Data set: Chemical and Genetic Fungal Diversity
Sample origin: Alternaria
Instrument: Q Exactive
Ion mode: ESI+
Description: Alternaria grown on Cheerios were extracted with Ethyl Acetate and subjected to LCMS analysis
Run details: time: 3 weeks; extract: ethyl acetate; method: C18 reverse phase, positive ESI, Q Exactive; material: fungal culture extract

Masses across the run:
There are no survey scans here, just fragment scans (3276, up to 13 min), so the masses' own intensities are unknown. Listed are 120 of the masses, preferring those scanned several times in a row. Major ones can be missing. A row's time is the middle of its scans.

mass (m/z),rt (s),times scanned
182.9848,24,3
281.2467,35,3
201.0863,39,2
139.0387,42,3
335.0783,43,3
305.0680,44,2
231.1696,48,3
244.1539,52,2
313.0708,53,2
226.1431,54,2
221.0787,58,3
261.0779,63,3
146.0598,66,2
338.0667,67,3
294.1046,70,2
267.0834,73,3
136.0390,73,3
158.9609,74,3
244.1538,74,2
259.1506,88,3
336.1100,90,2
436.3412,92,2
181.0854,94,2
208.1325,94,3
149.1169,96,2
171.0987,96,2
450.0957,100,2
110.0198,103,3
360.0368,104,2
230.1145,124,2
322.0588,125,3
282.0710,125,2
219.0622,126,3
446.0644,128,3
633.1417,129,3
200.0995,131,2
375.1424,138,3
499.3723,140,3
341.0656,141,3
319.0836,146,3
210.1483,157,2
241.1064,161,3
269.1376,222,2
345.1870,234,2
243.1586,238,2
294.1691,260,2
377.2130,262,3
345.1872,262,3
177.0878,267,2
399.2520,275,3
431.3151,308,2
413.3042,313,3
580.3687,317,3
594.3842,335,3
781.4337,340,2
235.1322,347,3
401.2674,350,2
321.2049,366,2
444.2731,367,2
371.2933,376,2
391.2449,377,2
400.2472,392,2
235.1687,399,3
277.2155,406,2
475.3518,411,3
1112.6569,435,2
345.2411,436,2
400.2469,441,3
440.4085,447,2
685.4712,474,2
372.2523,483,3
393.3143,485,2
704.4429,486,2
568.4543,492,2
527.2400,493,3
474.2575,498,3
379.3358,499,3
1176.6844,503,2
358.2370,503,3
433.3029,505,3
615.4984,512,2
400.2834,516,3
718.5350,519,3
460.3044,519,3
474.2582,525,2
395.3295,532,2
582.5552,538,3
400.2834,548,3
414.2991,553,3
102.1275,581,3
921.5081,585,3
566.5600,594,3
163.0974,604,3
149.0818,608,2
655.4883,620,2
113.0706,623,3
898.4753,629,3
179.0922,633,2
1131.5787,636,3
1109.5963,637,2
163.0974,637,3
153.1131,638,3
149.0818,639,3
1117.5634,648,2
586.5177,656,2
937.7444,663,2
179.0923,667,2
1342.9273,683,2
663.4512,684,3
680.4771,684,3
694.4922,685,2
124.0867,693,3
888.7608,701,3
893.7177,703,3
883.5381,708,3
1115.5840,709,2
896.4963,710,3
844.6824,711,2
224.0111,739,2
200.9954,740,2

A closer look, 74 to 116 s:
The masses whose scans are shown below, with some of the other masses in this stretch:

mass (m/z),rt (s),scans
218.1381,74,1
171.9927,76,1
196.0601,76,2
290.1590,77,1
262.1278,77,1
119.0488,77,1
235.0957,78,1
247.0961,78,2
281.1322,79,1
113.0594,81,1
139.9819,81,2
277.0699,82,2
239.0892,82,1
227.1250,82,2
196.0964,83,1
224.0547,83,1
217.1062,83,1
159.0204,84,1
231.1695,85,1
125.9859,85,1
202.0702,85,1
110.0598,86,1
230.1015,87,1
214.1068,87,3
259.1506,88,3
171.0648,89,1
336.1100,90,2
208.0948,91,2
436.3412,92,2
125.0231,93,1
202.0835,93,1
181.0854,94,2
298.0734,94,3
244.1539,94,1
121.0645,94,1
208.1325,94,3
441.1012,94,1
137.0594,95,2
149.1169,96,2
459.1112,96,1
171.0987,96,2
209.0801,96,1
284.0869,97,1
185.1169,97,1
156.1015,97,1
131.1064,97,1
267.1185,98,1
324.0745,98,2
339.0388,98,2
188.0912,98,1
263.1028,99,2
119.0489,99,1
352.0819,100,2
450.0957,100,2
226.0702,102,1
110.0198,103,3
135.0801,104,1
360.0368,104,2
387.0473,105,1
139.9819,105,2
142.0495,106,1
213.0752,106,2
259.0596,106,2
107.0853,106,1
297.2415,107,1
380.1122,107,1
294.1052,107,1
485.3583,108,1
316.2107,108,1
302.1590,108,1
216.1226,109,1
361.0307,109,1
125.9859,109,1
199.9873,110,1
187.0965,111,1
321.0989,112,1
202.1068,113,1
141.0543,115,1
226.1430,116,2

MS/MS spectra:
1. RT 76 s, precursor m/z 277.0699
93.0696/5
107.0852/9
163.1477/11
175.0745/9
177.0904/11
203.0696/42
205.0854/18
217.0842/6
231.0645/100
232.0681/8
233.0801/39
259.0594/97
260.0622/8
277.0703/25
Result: C14H13O6+; most likely C14H12O6 as [M+H]+. No structure assigned. Estimated probability 0.95.
Assigned peaks: 93.0696 = C7H9+ | 175.0745 = C11H11O2+ | 177.0904 = C11H13O2+ (loss of C3O4) | 203.0696 = C12H11O3+ (loss of C2H2O3) | 205.0854 = C12H13O3+ (loss of C2O3) | 231.0645 = C13H11O4+ (loss of CH2O2) | 233.0801 = C13H13O4+ (loss of CO2) | 259.0594 = C14H11O5+ (loss of H2O) | 277.0703 = C14H13O6+ precursor

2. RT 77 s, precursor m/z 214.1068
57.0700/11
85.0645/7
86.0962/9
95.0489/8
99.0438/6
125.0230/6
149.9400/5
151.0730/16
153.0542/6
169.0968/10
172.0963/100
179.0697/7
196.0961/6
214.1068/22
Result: Ion formula C10H16NO4+; adduct and structure open. Estimated probability 1.00.
Assigned peaks: 57.0700 = C4H9+ | 85.0645 = C5H9O+ | 86.0962 = C5H12N+ | 95.0489 = C6H7O+ | 99.0438 = C5H7O2+ | 125.0230 = C6H5O3+ (loss of C4H11NO) | 153.0542 = C8H9O3+ (loss of C2H7NO) | 172.0963 = C8H14NO3+ (loss of C2H2O) | 179.0697 = C10H11O3+ (loss of H2O + NH3) | 196.0961 = C10H14NO3+ (loss of H2O) | 214.1068 = C10H16NO4+ precursor

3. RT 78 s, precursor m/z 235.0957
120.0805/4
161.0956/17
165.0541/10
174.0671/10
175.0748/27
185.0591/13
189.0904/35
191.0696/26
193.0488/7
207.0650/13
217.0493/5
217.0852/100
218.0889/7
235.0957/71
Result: C13H15O4+; most likely C13H14O4 as [M+H]+. No structure assigned. Estimated probability 0.82.
Assigned peaks: 161.0956 = C11H13O+ (loss of C2H2O3) | 165.0541 = C9H9O3+ (loss of C4H6O) | 174.0671 = C11H10O2+• | 175.0748 = C11H11O2+ (loss of C2H4O2) | 185.0591 = C12H9O2+ | 189.0904 = C12H13O2+ (loss of CH2O2) | 191.0696 = C11H11O3+ (loss of C2H4O) | 193.0488 = C10H9O4+ (loss of C3H6) | 207.0650 = C11H11O4+ (loss of C2H4) | 217.0852 = C13H13O3+ (loss of H2O) | 235.0957 = C13H15O4+ precursor

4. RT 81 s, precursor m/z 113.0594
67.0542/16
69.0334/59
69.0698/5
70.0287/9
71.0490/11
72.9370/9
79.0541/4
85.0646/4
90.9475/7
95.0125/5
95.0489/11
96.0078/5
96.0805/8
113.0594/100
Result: Ion formula C6H9O2+; adduct and structure open. Estimated probability 1.00.
Possible structures for C6H10O3 [M+H-H2O]+ (probability): (Hydroxyethyl)methacrylate, C=C(C)C(=O)OCCO (0.14) | none of these (0.86)
Assigned peaks: 67.0542 = C5H7+ (loss of CH2O2) | 69.0334 = C4H5O+ (loss of C2H4O) | 69.0698 = C5H9+ (loss of CO2) | 71.0490 = C4H7O+ (loss of C2H2O) | 85.0646 = C5H9O+ (loss of CO) | 95.0489 = C6H7O+ (loss of H2O) | 113.0594 = C6H9O2+ precursor

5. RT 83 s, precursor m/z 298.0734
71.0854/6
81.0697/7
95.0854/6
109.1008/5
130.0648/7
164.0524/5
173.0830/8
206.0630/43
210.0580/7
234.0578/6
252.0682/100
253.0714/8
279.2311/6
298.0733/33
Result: C13H16NO5S+; most likely C13H15NO5S as [M+H]+. No structure assigned. Estimated probability 0.92.
Assigned peaks: 71.0854 = C5H11+ | 81.0697 = C6H9+ | 95.0854 = C7H11+ | 109.1008 = C8H13+ | 130.0648 = C9H8N+ | 164.0524 = C9H10NS+ | 206.0630 = C11H12NOS+ (loss of C2H4O4) | 210.0580 = C10H12NO2S+ (loss of C3H4O3) | 234.0578 = C12H12NO2S+ (loss of CH2O2 + H2O) | 252.0682 = C12H14NO3S+ (loss of CH2O2) | 298.0733 = C13H16NO5S+ precursor

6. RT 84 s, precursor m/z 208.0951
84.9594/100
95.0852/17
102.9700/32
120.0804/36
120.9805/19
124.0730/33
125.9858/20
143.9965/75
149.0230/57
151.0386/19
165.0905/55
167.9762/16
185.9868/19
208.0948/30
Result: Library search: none. Formula: undetermined. Neutral losses: HNCO to 165.0905, C3H9N to 149.0230. Small ions: 120.0804 C8H10N+, 95.0852 C7H11+.

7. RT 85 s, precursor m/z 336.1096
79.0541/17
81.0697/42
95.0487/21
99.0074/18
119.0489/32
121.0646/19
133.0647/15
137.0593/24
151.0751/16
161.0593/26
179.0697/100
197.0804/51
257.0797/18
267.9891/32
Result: C13H22NO7S+; most likely C13H18O7S as [M+NH4]+. No structure assigned. A better scan would help confirm this. Estimated probability 0.86.
Assigned peaks: 79.0541 = C6H7+ | 81.0697 = C6H9+ | 95.0487 = C6H7O+ | 99.0074 = C4H3O3+ | 119.0489 = C8H7O+ | 121.0646 = C8H9O+ | 133.0647 = C9H9O+ | 137.0593 = C8H9O2+ | 151.0751 = C9H11O2+ | 161.0593 = C10H9O2+ | 179.0697 = C10H11O3+ | 197.0804 = C10H13O4+

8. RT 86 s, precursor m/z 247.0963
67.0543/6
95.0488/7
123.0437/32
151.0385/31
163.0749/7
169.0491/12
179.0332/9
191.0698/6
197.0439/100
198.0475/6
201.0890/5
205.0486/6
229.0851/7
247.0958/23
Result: C14H15O4+; most likely C14H14O4 as [M+H]+. No structure assigned.

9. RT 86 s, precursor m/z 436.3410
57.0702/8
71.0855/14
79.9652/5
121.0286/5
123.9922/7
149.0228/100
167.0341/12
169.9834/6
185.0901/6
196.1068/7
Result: C26H46NO4+; most likely C26H42O4 as [M+NH4]+. No structure assigned. Estimated probability 0.91. Class: Benzene and substituted derivatives.
Possible structures for C26H42O4 [M+NH4]+ (probability): Dinonyl phthalate, CCCCCCCCCOC(=O)c1ccccc1C(=O)OCCCCCCCCC (0.11) | Octyl decyl phthalate, CCCCCCCCCCOC(=O)c1ccccc1C(=O)OCCCCCCCC (0.05) | 1-O-heptyl 2-O-undecyl benzene-1,2-dicarboxylate, CCCCCCCCCCCOC(=O)c1ccccc1C(=O)OCCCCCCC (0.04) | bis(2-ethylheptyl) benzene-1,2-dicarboxylate, CCCCCC(CC)COC(=O)c1ccccc1C(=O)OCC(CC)CCCCC (0.03) | none of these (0.77)
Assigned peaks: 57.0702 = C4H9+ | 71.0855 = C5H11+ | 121.0286 = C7H5O2+ | 149.0228 = C8H5O3+ | 167.0341 = C8H7O4+

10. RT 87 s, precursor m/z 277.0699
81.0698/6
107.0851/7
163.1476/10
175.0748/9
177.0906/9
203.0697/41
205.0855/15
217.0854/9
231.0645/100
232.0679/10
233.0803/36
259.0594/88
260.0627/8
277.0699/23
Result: C14H13O6+; most likely C14H12O6 as [M+H]+. No structure assigned. Estimated probability 0.96.
Assigned peaks: 81.0698 = C6H9+ | 175.0748 = C11H11O2+ | 177.0906 = C11H13O2+ (loss of C3O4) | 203.0697 = C12H11O3+ (loss of C2H2O3) | 205.0855 = C12H13O3+ (loss of C2O3) | 231.0645 = C13H11O4+ (loss of CH2O2) | 233.0803 = C13H13O4+ (loss of CO2) | 259.0594 = C14H11O5+ (loss of H2O) | 277.0699 = C14H13O6+ precursor

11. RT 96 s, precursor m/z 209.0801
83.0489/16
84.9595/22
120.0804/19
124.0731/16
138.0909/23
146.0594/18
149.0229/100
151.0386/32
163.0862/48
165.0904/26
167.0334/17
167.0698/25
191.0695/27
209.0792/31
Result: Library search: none. Formula: undetermined. Neutral losses: H2O to 191.0695, C2H2O to 167.0698, C3H6 to 167.0334, CO2 to 165.0904. Small ions: 83.0489 C5H7O+.

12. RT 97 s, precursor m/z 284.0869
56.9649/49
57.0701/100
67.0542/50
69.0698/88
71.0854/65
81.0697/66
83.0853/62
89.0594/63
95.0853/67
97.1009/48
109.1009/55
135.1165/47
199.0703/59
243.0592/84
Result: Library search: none. Formula: undetermined. Small ions: 89.0594 C4H9O2+, 83.0853 C6H11+, 81.0697 C6H9+, 71.0854 C5H11+, 69.0698 C5H9+, 67.0542 C5H7+, 57.0701 C4H9+.

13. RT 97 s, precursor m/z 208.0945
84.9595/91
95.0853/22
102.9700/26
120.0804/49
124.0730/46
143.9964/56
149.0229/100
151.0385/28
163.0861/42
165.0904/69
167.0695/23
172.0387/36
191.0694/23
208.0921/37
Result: Tentative composition C9H15NNaO3+. Another ion of the same compound would help confirm this.

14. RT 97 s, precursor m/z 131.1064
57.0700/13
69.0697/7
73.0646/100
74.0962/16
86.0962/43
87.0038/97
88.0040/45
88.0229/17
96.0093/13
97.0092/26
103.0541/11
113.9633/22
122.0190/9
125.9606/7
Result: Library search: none. Formula: undetermined. Small ions: 86.0962 C5H12N+, 74.0962 C4H12N+, 73.0646 C4H9O+, 69.0697 C5H9+, 57.0700 C4H9+.

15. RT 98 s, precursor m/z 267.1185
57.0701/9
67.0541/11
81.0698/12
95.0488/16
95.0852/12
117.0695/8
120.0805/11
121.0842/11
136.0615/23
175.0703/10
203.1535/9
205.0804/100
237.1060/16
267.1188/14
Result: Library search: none. Formula: undetermined. Small ions: 136.0615 C5H6N5+, 117.0695 C9H9+, 95.0852 C7H11+, 95.0488 C6H7O+, 81.0698 C6H9+, 67.0541 C5H7+, 57.0701 C4H9+.

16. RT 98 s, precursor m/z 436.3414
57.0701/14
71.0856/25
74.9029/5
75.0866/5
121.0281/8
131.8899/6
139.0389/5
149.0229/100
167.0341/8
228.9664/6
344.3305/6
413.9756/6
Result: [M+NH4]+ of C26H42O4; probably Diisononyl phthalate, CC(C)CCCCCCOC(=O)c1ccccc1C(=O)OCCCCCCC(C)C or a near isomer. Estimated probability 0.78. Class: Benzene and substituted derivatives.
Assigned peaks: 57.0701 = C4H9+ | 71.0856 = C5H11+ | 121.0281 = C7H5O2+ | 139.0389 = C7H7O3+ | 149.0229 = C8H5O3+ | 167.0341 = C8H7O4+ | 344.3305 = C24H42N+ (loss of C2H4O4)

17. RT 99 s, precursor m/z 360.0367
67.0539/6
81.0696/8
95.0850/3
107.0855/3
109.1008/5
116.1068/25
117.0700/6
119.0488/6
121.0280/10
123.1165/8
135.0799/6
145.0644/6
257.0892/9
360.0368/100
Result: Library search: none. Candidate ion formulas, none certain: C12H17ClNNaO6P+, score 0.19. Small ions: 135.0799 C9H11O+, 123.1165 C9H15+, 117.0700 C9H9+, 116.1068 C6H14NO+, 109.1008 C8H13+, 107.0855 C8H11+, 95.0850 C7H11+, 81.0696 C6H9+, 67.0539 C5H7+.

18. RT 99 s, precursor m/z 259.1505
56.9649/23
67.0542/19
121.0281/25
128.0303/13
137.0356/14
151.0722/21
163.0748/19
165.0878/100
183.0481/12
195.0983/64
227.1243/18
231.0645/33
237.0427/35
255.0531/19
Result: C9H19N6O3+; most likely C9H18N6O3 as [M+H]+. No structure assigned.

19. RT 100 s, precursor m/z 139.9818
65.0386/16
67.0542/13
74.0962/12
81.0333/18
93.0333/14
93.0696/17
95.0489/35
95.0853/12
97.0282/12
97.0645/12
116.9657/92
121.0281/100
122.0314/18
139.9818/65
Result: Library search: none. Formula: undetermined.

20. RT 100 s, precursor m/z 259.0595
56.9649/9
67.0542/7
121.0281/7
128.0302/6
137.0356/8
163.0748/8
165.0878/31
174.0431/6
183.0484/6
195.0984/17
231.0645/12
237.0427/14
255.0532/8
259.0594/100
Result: Ion formula C14H11O5+; adduct and structure open. A better scan would help confirm this.

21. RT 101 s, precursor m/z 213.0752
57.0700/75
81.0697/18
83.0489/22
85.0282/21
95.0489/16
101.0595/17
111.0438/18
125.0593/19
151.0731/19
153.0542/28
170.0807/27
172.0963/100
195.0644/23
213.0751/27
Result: Ion formula C10H13O5+; adduct and structure open. Estimated probability 0.93.
Assigned peaks: 57.0700 = C4H9+ | 81.0697 = C6H9+ | 83.0489 = C5H7O+ | 85.0282 = C4H5O2+ | 95.0489 = C6H7O+ | 101.0595 = C5H9O2+ | 111.0438 = C6H7O2+ | 125.0593 = C7H9O2+ (loss of C3H4O3) | 153.0542 = C8H9O3+ (loss of C2H4O2) | 195.0644 = C10H11O4+ (loss of H2O) | 213.0751 = C10H13O5+ precursor

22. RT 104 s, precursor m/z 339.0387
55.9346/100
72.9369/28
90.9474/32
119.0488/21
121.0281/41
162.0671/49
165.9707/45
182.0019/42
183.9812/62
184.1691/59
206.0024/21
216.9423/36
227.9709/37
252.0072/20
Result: Reads as iron adduct ion (FeC13H17NO6+). Estimated probability 0.80.

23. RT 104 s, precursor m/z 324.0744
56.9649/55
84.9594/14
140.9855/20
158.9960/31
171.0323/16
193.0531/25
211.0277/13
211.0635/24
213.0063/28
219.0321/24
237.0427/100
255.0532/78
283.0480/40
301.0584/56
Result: Reads as metal adduct ion. Estimated probability 0.71.

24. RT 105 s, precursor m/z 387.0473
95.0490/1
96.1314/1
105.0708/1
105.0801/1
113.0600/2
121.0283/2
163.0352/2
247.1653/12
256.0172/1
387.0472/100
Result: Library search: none. Formula: undetermined. Small ions: 113.0600 C6H9O2+, 95.0490 C6H7O+.

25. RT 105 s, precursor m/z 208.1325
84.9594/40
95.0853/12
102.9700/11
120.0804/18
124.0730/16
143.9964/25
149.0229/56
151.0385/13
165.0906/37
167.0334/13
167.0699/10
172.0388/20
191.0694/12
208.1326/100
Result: Ion formula C12H18NO2+; adduct and structure open. A better scan would help confirm this. Much of the strong signal is not assigned to this ion.

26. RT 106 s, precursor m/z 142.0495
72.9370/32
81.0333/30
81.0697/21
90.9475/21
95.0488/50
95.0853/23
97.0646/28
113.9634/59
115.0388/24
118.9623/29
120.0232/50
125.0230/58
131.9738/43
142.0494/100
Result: Ion formula C6H8NO3+; adduct and structure open. A better scan would help confirm this.

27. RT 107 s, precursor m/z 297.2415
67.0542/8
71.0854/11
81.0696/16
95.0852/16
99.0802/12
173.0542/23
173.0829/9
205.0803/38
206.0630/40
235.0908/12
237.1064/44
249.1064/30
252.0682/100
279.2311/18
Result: Ion formula C18H33O3+; adduct and structure open. Much of the strong signal is not assigned to this ion.

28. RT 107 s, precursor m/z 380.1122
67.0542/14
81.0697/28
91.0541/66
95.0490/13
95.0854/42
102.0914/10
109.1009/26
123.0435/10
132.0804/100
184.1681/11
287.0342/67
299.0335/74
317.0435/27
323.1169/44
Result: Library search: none. Candidate ion formulas, none certain: C21H18NO6+, score 0.70; C19H20ClN3NaO2+, score 0.14. Under C21H18NO6+: fragments: 132.0804 C9H10N+, 123.0435 C7H7O2+, 95.0854 C7H11+, 95.0490 C6H7O+, 91.0541 C7H7+, 81.0697 C6H9+, 67.0542 C5H7+.

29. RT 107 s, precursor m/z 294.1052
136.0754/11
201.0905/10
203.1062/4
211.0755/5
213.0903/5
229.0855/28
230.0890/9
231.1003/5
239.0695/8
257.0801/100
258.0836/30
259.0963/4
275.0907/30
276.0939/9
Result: [M+H]+ of C15H16O6; a weak lead is Altenuene, COc1cc(O)c2c(c1)C1=CC(O)C(O)CC1(C)OC2=O or something close to it. The selected precursor is its M+1 isotope peak. Estimated probability 0.52.

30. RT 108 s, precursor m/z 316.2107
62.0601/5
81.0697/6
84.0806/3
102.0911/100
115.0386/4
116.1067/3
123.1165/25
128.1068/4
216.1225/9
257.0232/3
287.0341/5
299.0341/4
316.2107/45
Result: [M+H]+ of C16H29NO5; a weak lead is COC(=O)CCC(=O)OCCN1C(C)(C)CC(O)CC1(C)C or something close to it. Estimated probability 0.52.
Possible structures for C16H29NO5 [M+H]+ (probability): COC(=O)CCC(=O)OCCN1C(C)(C)CC(O)CC1(C)C (0.17) | C=C(CC(=O)OC)OOCCN1C(C)(C)CC(O)CC1(C)C (0.06) | COC(=O)CCC(=O)OCCN1C(C)(C)CCC(O)C1(C)C (0.05) | COC(=O)CCC(=O)OC1CC(C)(C)N(CCO)C(C)(C)C1 (in silico) (0.03) | none of these (0.69)
Assigned peaks: 62.0601 = C2H8NO+ | 81.0697 = C6H9+ | 102.0911 = C5H12NO+ | 123.1165 = C9H15+ | 216.1225 = C10H18NO4+ | 316.2107 = C16H30NO5+ precursor

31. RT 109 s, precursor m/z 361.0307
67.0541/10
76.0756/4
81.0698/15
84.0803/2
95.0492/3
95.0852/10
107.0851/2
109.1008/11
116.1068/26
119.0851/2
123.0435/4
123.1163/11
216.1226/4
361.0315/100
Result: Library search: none. Formula: undetermined. Small ions: 123.1163 C9H15+, 123.0435 C7H7O2+, 119.0851 C9H11+, 116.1068 C6H14NO+, 109.1008 C8H13+, 107.0851 C8H11+, 95.0852 C7H11+, 95.0492 C6H7O+, 84.0803 C5H10N+, 81.0698 C6H9+, 76.0756 C3H10NO+, 67.0541 C5H7+.

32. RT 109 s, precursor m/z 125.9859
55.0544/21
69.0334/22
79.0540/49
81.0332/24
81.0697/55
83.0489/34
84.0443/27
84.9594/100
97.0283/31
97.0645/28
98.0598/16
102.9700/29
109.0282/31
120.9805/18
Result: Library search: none. Formula: undetermined.

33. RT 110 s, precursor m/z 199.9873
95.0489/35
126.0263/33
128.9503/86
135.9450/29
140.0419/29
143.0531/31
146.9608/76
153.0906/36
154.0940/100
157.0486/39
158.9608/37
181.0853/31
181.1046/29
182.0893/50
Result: Reads as iron adduct ion (FeC5H8N2O3+). A better scan would help confirm this. Estimated probability 0.92.

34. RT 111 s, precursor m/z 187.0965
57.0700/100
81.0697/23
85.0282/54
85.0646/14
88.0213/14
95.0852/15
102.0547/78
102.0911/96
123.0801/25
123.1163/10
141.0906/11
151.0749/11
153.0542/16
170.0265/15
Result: Tentative composition C9H15O4+. Estimated probability 0.61.
Assigned peaks: 57.0700 = C4H9+ | 81.0697 = C6H9+ | 85.0282 = C4H5O2+ | 85.0646 = C5H9O+ | 95.0852 = C7H11+ (loss of C2H4O4) | 123.0801 = C8H11O+ (loss of CH2O2 + H2O) | 141.0906 = C8H13O2+ (loss of CH2O2) | 151.0749 = C9H11O2+ (loss of 2 H2O) | 153.0542 = C8H9O3+

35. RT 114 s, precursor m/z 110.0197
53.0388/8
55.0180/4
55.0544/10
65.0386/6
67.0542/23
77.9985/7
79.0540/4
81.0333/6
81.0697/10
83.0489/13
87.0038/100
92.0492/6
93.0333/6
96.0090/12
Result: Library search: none. Formula: undetermined. Small ions: 65.0386 C5H5+.

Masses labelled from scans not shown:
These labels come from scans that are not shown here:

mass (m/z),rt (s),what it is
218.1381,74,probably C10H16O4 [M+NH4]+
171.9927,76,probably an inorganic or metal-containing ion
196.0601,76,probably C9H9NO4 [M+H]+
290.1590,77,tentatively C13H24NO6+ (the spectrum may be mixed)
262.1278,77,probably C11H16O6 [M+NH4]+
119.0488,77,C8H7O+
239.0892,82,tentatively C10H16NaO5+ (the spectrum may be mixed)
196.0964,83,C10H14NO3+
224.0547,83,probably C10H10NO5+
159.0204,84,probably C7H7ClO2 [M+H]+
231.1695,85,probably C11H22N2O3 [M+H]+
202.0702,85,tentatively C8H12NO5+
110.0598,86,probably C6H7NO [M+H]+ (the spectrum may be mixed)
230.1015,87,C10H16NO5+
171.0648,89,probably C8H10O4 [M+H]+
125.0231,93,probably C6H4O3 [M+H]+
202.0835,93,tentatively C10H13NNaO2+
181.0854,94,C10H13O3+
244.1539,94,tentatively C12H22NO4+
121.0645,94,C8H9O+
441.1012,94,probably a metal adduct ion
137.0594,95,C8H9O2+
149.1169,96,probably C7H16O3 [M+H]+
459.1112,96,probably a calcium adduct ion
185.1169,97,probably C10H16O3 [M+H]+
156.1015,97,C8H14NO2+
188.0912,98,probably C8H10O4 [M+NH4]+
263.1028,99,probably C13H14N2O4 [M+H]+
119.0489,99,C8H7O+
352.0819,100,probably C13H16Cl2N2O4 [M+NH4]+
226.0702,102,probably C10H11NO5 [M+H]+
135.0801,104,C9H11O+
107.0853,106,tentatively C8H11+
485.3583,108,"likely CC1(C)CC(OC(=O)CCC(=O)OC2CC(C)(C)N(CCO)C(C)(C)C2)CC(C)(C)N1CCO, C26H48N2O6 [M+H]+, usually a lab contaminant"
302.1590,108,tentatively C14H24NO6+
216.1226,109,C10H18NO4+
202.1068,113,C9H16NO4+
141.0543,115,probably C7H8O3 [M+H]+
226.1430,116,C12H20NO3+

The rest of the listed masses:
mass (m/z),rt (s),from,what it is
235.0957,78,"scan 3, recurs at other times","probably C13H14O4 [M+H]+ (perhaps background, or a peak's tail)"
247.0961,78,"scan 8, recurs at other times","probably C14H14O4 [M+H]+ (perhaps background, or a peak's tail)"
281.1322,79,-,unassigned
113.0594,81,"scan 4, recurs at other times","C6H9O2+ (perhaps background, or a peak's tail)"
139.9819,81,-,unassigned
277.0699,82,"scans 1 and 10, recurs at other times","probably C14H12O6 [M+H]+ (perhaps background, or a peak's tail)"
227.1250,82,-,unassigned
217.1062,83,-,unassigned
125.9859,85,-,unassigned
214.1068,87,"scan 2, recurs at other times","C10H16NO4+ (perhaps background, or a peak's tail)"
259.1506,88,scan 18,probably C9H18N6O3 [M+H]+
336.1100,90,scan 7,probably C13H18O7S [M+NH4]+
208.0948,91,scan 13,tentatively C9H15NNaO3+
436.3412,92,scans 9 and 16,"likely Diisononyl phthalate or an isomer, C26H42O4 [M+NH4]+, usually a lab contaminant"
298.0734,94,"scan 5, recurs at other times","probably C13H15NO5S [M+H]+ (perhaps background, or a peak's tail)"
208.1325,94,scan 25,probably C12H18NO2+ (the spectrum may be mixed)
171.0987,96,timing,probably [M+Na]+ of the molecule that gives 149.1169 (C7H16O3)
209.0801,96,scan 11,unassigned
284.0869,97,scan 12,unassigned
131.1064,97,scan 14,unassigned
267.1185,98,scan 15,unassigned
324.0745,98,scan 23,probably a metal adduct ion
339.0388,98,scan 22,probably an iron adduct ion
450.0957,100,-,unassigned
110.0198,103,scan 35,unassigned
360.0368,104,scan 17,unassigned
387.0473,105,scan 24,unassigned
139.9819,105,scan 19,unassigned
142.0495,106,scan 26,probably C6H8NO3+
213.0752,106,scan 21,C10H13O5+
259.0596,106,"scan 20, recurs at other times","probably C14H11O5+ (perhaps background, or a peak's tail)"
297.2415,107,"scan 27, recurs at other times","probably C18H33O3+ (the spectrum may be mixed) (perhaps background, or a peak's tail)"
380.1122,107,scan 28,unassigned
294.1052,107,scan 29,perhaps an isotope peak of C15H17O6+
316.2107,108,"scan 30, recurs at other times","tentatively COC(=O)CCC(=O)OCCN1C(C)(C)CC(O)CC1(C)C or an isomer, C16H29NO5 [M+H]+, usually a lab contaminant (perhaps background, or a peak's tail)"
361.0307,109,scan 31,unassigned
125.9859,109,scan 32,unassigned
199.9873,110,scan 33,probably an iron adduct ion
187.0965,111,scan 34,tentatively C9H15O4+
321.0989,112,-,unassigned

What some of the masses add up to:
- At 96 s, 2 masses probably come from one molecule, C7H16O3: 149.1169 [M+H]+ and 171.0987 [M+Na]+.